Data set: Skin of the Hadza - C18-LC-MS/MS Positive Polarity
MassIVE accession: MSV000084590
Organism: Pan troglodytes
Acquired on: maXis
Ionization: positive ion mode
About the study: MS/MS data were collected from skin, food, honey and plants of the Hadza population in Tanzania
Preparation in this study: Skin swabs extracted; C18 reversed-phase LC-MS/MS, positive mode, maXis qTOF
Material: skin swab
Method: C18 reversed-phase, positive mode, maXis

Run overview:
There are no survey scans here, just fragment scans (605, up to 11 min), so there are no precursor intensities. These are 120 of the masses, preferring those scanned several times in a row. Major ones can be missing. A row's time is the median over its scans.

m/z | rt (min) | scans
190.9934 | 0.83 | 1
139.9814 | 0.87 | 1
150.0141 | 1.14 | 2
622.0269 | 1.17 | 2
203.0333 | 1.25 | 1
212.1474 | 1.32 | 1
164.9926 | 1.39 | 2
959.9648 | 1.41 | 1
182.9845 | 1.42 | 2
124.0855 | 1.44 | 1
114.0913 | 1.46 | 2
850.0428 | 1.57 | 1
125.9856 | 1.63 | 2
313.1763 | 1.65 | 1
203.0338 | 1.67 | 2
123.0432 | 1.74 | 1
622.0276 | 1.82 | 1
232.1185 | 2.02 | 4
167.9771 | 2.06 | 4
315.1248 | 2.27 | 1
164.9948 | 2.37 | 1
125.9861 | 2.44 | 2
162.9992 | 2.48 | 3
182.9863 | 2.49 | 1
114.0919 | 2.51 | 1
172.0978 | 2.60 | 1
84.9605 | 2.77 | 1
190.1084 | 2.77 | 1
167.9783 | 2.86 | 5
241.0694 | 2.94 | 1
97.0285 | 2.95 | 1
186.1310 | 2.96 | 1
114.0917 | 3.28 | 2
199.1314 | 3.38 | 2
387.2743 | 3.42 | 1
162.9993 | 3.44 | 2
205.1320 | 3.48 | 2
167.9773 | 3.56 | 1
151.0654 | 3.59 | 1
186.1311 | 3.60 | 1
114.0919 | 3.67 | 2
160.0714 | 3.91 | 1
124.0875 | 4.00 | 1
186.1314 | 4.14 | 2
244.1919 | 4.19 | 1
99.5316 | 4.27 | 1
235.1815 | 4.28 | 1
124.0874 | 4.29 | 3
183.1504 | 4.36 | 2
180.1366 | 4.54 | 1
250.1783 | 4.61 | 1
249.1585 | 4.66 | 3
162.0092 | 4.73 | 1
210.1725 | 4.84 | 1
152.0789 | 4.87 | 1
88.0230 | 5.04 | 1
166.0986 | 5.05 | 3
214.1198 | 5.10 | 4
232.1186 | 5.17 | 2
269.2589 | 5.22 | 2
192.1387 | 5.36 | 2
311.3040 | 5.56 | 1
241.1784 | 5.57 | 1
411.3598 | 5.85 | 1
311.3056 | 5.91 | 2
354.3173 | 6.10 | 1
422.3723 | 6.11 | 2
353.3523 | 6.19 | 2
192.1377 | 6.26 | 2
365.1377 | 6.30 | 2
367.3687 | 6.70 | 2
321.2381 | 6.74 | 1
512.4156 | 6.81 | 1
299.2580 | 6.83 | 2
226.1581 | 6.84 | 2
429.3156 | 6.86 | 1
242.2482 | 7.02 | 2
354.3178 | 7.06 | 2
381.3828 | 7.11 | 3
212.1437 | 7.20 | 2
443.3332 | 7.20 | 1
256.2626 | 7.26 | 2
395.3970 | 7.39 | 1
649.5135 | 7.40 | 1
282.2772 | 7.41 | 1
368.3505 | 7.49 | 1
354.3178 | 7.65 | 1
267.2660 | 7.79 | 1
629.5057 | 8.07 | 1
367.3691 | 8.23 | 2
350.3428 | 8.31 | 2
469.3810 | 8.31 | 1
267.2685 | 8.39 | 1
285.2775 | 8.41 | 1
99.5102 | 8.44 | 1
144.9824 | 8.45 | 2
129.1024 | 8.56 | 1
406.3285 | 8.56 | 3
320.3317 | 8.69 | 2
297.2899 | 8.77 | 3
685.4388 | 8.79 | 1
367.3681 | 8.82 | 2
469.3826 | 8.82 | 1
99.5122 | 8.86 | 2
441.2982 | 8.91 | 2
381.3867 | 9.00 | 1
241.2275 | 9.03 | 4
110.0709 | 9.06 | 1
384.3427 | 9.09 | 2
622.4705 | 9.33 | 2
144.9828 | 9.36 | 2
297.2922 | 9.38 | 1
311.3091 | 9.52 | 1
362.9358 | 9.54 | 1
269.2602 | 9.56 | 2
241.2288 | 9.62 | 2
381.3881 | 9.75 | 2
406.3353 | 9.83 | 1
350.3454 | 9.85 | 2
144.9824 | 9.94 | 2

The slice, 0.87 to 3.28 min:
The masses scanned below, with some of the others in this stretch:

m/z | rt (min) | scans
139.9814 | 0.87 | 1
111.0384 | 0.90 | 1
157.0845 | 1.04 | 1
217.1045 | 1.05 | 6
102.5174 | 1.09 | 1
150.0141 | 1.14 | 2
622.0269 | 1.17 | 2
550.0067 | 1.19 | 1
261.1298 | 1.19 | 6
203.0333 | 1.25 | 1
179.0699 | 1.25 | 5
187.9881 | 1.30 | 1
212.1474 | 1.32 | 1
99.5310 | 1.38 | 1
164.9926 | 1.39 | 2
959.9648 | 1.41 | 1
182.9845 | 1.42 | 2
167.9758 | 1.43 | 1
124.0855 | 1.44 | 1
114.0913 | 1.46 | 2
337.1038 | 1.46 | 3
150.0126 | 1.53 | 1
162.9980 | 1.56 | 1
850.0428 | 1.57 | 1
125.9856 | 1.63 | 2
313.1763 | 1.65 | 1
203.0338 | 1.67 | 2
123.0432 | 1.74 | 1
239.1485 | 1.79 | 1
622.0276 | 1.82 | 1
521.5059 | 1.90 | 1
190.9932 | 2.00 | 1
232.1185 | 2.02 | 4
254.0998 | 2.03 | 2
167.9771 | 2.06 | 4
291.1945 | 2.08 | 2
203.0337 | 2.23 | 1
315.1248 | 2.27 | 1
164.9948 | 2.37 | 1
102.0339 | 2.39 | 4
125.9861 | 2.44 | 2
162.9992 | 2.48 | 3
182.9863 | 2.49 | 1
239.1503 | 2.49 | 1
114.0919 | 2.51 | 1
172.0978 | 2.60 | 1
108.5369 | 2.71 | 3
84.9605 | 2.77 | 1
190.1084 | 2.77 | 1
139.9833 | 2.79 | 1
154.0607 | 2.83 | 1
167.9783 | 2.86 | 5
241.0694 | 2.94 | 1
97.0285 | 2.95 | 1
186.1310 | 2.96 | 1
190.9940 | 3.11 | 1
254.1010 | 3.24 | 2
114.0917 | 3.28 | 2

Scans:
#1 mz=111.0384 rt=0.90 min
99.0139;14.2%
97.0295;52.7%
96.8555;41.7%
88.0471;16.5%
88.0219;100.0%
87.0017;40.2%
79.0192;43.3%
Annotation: Not annotated.

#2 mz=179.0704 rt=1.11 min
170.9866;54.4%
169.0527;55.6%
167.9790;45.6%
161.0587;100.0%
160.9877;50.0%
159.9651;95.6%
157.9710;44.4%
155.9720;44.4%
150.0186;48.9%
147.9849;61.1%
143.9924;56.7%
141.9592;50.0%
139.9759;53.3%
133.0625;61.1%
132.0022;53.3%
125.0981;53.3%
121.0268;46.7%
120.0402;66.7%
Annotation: Ion formula probably C10H11O3+. Much of the strong signal is not assigned to this ion.

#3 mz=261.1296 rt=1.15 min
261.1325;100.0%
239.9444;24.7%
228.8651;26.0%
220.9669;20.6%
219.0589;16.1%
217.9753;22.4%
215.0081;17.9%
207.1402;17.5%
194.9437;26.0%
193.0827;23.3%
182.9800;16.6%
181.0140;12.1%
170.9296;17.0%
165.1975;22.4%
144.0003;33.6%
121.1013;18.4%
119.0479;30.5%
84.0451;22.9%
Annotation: By mass alone: 121.1013 C9H13+, 84.0451 C4H6NO+. Commonly read as 84.0451 (glutamate or glutamine fragment), though other structures fit.

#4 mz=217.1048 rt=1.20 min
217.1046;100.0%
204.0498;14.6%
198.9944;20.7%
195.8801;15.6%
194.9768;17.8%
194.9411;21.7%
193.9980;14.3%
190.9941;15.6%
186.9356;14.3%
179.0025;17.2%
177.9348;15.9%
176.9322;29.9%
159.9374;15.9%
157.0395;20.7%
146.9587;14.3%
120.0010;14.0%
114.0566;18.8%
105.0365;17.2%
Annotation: Unknown.

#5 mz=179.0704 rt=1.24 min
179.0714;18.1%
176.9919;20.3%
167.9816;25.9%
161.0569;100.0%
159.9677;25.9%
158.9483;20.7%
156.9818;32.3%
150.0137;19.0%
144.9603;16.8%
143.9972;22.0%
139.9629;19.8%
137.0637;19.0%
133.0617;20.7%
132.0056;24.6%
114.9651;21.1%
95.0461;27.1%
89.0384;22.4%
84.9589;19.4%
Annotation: Ion C10H11O3+, likely [M+H]+ of C10H10O3; structure open. Much of the strong signal is not assigned to this ion.

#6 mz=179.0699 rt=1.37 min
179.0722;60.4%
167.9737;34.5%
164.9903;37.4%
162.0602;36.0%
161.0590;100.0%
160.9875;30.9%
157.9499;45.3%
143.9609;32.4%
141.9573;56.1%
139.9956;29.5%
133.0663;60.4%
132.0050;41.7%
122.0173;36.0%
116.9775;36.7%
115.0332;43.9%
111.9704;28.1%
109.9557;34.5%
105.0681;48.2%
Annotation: Ion C10H11O3+, likely [M+H]+ of C10H10O3; structure open. Much of the strong signal is not assigned to this ion.

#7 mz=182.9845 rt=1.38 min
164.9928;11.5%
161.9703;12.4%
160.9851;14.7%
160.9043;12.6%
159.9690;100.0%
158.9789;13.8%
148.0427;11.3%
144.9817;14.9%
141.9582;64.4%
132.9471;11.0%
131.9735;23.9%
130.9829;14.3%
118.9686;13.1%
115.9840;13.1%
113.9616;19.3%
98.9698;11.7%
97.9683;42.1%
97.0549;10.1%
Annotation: Likely inorganic or metal-containing ion. This scan alone may not settle the call. Estimated probability 0.75.

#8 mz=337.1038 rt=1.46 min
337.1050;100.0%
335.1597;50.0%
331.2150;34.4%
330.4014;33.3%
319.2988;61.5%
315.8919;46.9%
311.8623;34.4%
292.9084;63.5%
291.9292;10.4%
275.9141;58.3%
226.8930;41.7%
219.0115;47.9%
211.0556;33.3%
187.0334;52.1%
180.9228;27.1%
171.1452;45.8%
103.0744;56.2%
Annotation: Ion formula probably C18H18NaO5+. Another ion of the same compound would help confirm this. Much of the strong signal is not assigned to this ion.

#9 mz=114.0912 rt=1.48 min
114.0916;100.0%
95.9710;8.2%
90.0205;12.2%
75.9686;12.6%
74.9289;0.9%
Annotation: Ion formula probably C6H12NO+.

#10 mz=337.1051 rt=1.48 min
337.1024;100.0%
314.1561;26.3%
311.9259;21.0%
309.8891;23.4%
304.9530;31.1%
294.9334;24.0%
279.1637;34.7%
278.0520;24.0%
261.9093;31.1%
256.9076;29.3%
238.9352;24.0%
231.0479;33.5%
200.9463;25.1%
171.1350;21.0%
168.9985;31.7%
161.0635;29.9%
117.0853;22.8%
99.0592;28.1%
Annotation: Ion formula probably C18H18NaO5+. Another ion of the same compound would help confirm this. Much of the strong signal is not assigned to this ion.

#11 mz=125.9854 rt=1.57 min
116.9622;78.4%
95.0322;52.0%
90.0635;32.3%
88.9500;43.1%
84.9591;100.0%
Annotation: Likely inorganic or metal-containing ion. This scan alone may not settle the call. Estimated probability 0.68.

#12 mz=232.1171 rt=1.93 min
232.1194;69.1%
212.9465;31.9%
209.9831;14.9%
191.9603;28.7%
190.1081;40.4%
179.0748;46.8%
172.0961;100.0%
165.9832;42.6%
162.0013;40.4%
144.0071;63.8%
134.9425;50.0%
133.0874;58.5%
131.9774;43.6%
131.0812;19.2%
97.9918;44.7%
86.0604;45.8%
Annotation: Ion formula probably C10H18NO5+. This scan alone may not settle the call.

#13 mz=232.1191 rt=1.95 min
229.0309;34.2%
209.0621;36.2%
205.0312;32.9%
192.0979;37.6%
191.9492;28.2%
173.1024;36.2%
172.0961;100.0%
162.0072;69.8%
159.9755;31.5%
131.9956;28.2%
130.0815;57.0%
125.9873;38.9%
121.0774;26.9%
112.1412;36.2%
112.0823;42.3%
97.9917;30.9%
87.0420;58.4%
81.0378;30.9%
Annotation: Ion formula probably C10H18NO5+. This scan alone may not settle the call. Much of the strong signal is not assigned to this ion.

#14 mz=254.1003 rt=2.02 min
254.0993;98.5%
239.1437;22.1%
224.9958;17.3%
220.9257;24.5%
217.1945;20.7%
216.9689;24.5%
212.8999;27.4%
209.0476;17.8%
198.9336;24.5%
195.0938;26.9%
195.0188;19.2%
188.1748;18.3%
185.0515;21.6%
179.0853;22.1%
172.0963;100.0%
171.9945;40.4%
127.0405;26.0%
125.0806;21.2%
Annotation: Ion formula probably C10H17NNaO5+. Another ion of the same compound would help confirm this. Much of the strong signal is not assigned to this ion.

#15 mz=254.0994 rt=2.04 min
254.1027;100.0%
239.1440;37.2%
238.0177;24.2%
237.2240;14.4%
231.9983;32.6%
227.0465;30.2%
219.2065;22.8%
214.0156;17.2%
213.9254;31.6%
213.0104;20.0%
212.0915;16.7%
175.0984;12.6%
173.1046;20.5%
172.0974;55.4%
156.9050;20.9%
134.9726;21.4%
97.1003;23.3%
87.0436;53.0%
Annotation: Ion formula probably C10H17NNaO5+. Another ion of the same compound would help confirm this.

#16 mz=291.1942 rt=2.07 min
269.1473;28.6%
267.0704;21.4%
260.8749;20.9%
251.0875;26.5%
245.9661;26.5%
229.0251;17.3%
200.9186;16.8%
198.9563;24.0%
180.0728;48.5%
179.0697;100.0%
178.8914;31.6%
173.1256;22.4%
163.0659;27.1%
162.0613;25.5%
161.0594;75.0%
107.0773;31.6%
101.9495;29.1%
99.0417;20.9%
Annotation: Ion formula probably C18H27O3+. This scan alone may not settle the call. Much of the strong signal is not assigned to this ion.

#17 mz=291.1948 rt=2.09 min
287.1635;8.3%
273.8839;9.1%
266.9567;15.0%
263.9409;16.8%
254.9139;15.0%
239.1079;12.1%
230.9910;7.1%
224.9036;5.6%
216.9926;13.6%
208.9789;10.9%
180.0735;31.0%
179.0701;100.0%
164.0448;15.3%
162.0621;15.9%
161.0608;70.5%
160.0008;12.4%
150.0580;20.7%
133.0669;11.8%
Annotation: Tentatively Octinoxate, CCCCC(CC)COC(=O)C=Cc1ccc(OC)cc1 or a related isomer (C18H26O3, [M+H]+). Much of the strong signal is not assigned to this ion.

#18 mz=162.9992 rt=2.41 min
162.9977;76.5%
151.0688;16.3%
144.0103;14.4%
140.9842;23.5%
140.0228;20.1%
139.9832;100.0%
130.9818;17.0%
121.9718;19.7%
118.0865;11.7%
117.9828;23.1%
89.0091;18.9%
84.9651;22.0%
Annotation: Likely inorganic or metal-containing ion. This scan alone may not settle the call. Estimated probability 0.70.

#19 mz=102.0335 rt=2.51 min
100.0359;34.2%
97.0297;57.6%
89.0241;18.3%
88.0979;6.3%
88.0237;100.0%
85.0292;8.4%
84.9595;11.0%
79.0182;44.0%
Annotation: By mass alone: 85.0292 C4H5O2+.

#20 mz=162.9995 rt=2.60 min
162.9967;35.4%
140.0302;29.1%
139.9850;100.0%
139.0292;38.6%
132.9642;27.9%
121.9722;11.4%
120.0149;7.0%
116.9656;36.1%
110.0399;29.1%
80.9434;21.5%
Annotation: Likely inorganic or metal-containing ion. This scan alone may not settle the call. Estimated probability 0.66.

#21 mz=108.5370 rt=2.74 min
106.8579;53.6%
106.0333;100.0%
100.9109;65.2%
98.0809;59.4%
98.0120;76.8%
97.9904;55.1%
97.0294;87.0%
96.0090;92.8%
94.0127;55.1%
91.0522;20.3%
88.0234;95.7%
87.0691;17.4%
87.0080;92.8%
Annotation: No confident match or formula.

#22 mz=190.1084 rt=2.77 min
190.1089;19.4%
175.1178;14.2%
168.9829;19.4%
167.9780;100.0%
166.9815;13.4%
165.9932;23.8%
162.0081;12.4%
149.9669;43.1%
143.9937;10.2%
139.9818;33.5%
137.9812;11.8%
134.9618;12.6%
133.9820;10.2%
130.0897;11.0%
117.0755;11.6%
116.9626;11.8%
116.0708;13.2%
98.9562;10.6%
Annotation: Ion formula probably C8H16NO4+. Another ion of the same compound would help confirm this. Much of the strong signal is not assigned to this ion.

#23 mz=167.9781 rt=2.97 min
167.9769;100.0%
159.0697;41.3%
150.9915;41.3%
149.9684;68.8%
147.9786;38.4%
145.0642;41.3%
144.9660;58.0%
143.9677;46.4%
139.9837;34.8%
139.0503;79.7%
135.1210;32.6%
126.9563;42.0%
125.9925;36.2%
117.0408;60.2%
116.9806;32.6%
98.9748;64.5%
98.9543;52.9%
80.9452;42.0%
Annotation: Losses from the precursor: H2O to 149.9684, CO to 139.9837.

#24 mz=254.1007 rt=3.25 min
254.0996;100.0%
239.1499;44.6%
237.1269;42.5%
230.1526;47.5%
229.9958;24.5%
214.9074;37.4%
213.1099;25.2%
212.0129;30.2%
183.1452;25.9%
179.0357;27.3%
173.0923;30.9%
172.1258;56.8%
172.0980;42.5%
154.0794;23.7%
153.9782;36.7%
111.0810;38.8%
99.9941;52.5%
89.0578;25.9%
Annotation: Ion formula probably C10H17NNaO5+. Another ion of the same compound would help confirm this. Much of the strong signal is not assigned to this ion.

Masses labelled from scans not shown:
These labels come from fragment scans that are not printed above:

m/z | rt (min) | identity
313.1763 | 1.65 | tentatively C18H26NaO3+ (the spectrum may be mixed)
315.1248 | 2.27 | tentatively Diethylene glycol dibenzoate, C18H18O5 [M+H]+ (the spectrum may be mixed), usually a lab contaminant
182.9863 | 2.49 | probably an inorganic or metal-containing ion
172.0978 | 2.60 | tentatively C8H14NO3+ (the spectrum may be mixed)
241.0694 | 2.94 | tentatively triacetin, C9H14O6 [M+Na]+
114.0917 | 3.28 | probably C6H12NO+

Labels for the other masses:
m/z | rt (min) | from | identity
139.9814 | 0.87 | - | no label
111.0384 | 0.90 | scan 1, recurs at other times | no label (perhaps background, or a peak's tail)
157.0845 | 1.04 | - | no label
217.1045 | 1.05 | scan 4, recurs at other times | no label (perhaps background, or a peak's tail)
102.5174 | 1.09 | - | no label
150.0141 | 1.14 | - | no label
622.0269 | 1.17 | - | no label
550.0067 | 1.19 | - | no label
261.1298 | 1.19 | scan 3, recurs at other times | no label (perhaps background, or a peak's tail)
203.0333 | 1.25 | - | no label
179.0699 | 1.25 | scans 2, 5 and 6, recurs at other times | probably C10H10O3 [M+H]+ (the spectrum may be mixed) (perhaps background, or a peak's tail)
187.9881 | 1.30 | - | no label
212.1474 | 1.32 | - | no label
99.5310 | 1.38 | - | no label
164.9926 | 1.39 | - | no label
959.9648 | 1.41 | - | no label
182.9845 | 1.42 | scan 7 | probably an inorganic or metal-containing ion
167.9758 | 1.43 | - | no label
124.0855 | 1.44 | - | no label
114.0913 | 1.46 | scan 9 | tentatively C6H12NO+
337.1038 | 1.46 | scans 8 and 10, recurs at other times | tentatively C18H18NaO5+ (the spectrum may be mixed) (perhaps background, or a peak's tail)
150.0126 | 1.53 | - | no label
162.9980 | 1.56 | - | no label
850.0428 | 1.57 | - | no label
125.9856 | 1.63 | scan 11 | probably an inorganic or metal-containing ion
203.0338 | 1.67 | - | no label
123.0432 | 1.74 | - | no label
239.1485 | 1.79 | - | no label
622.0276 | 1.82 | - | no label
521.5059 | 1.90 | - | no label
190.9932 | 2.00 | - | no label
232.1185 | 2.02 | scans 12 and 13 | tentatively C10H18NO5+
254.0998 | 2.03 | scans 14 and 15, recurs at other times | tentatively C10H17NNaO5+ (the spectrum may be mixed) (perhaps background, or a peak's tail)
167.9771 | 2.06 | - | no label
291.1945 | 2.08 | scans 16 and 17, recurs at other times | tentatively Octinoxate or an isomer, C18H26O3 [M+H]+ (the spectrum may be mixed), usually a lab contaminant (perhaps background, or a peak's tail)
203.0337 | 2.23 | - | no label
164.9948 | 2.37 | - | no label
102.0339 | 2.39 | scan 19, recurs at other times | no label (perhaps background, or a peak's tail)
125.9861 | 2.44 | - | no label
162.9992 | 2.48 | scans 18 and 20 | probably an inorganic or metal-containing ion
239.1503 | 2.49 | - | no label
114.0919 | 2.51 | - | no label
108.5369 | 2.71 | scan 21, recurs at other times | no label (perhaps background, or a peak's tail)
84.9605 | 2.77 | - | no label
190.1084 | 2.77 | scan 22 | tentatively C8H16NO4+ (the spectrum may be mixed)
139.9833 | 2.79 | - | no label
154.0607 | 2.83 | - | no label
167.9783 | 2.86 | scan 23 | no label
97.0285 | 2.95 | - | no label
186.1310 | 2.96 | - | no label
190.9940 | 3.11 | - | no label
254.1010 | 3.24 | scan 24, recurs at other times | tentatively C10H17NNaO5+ (the spectrum may be mixed) (perhaps background, or a peak's tail)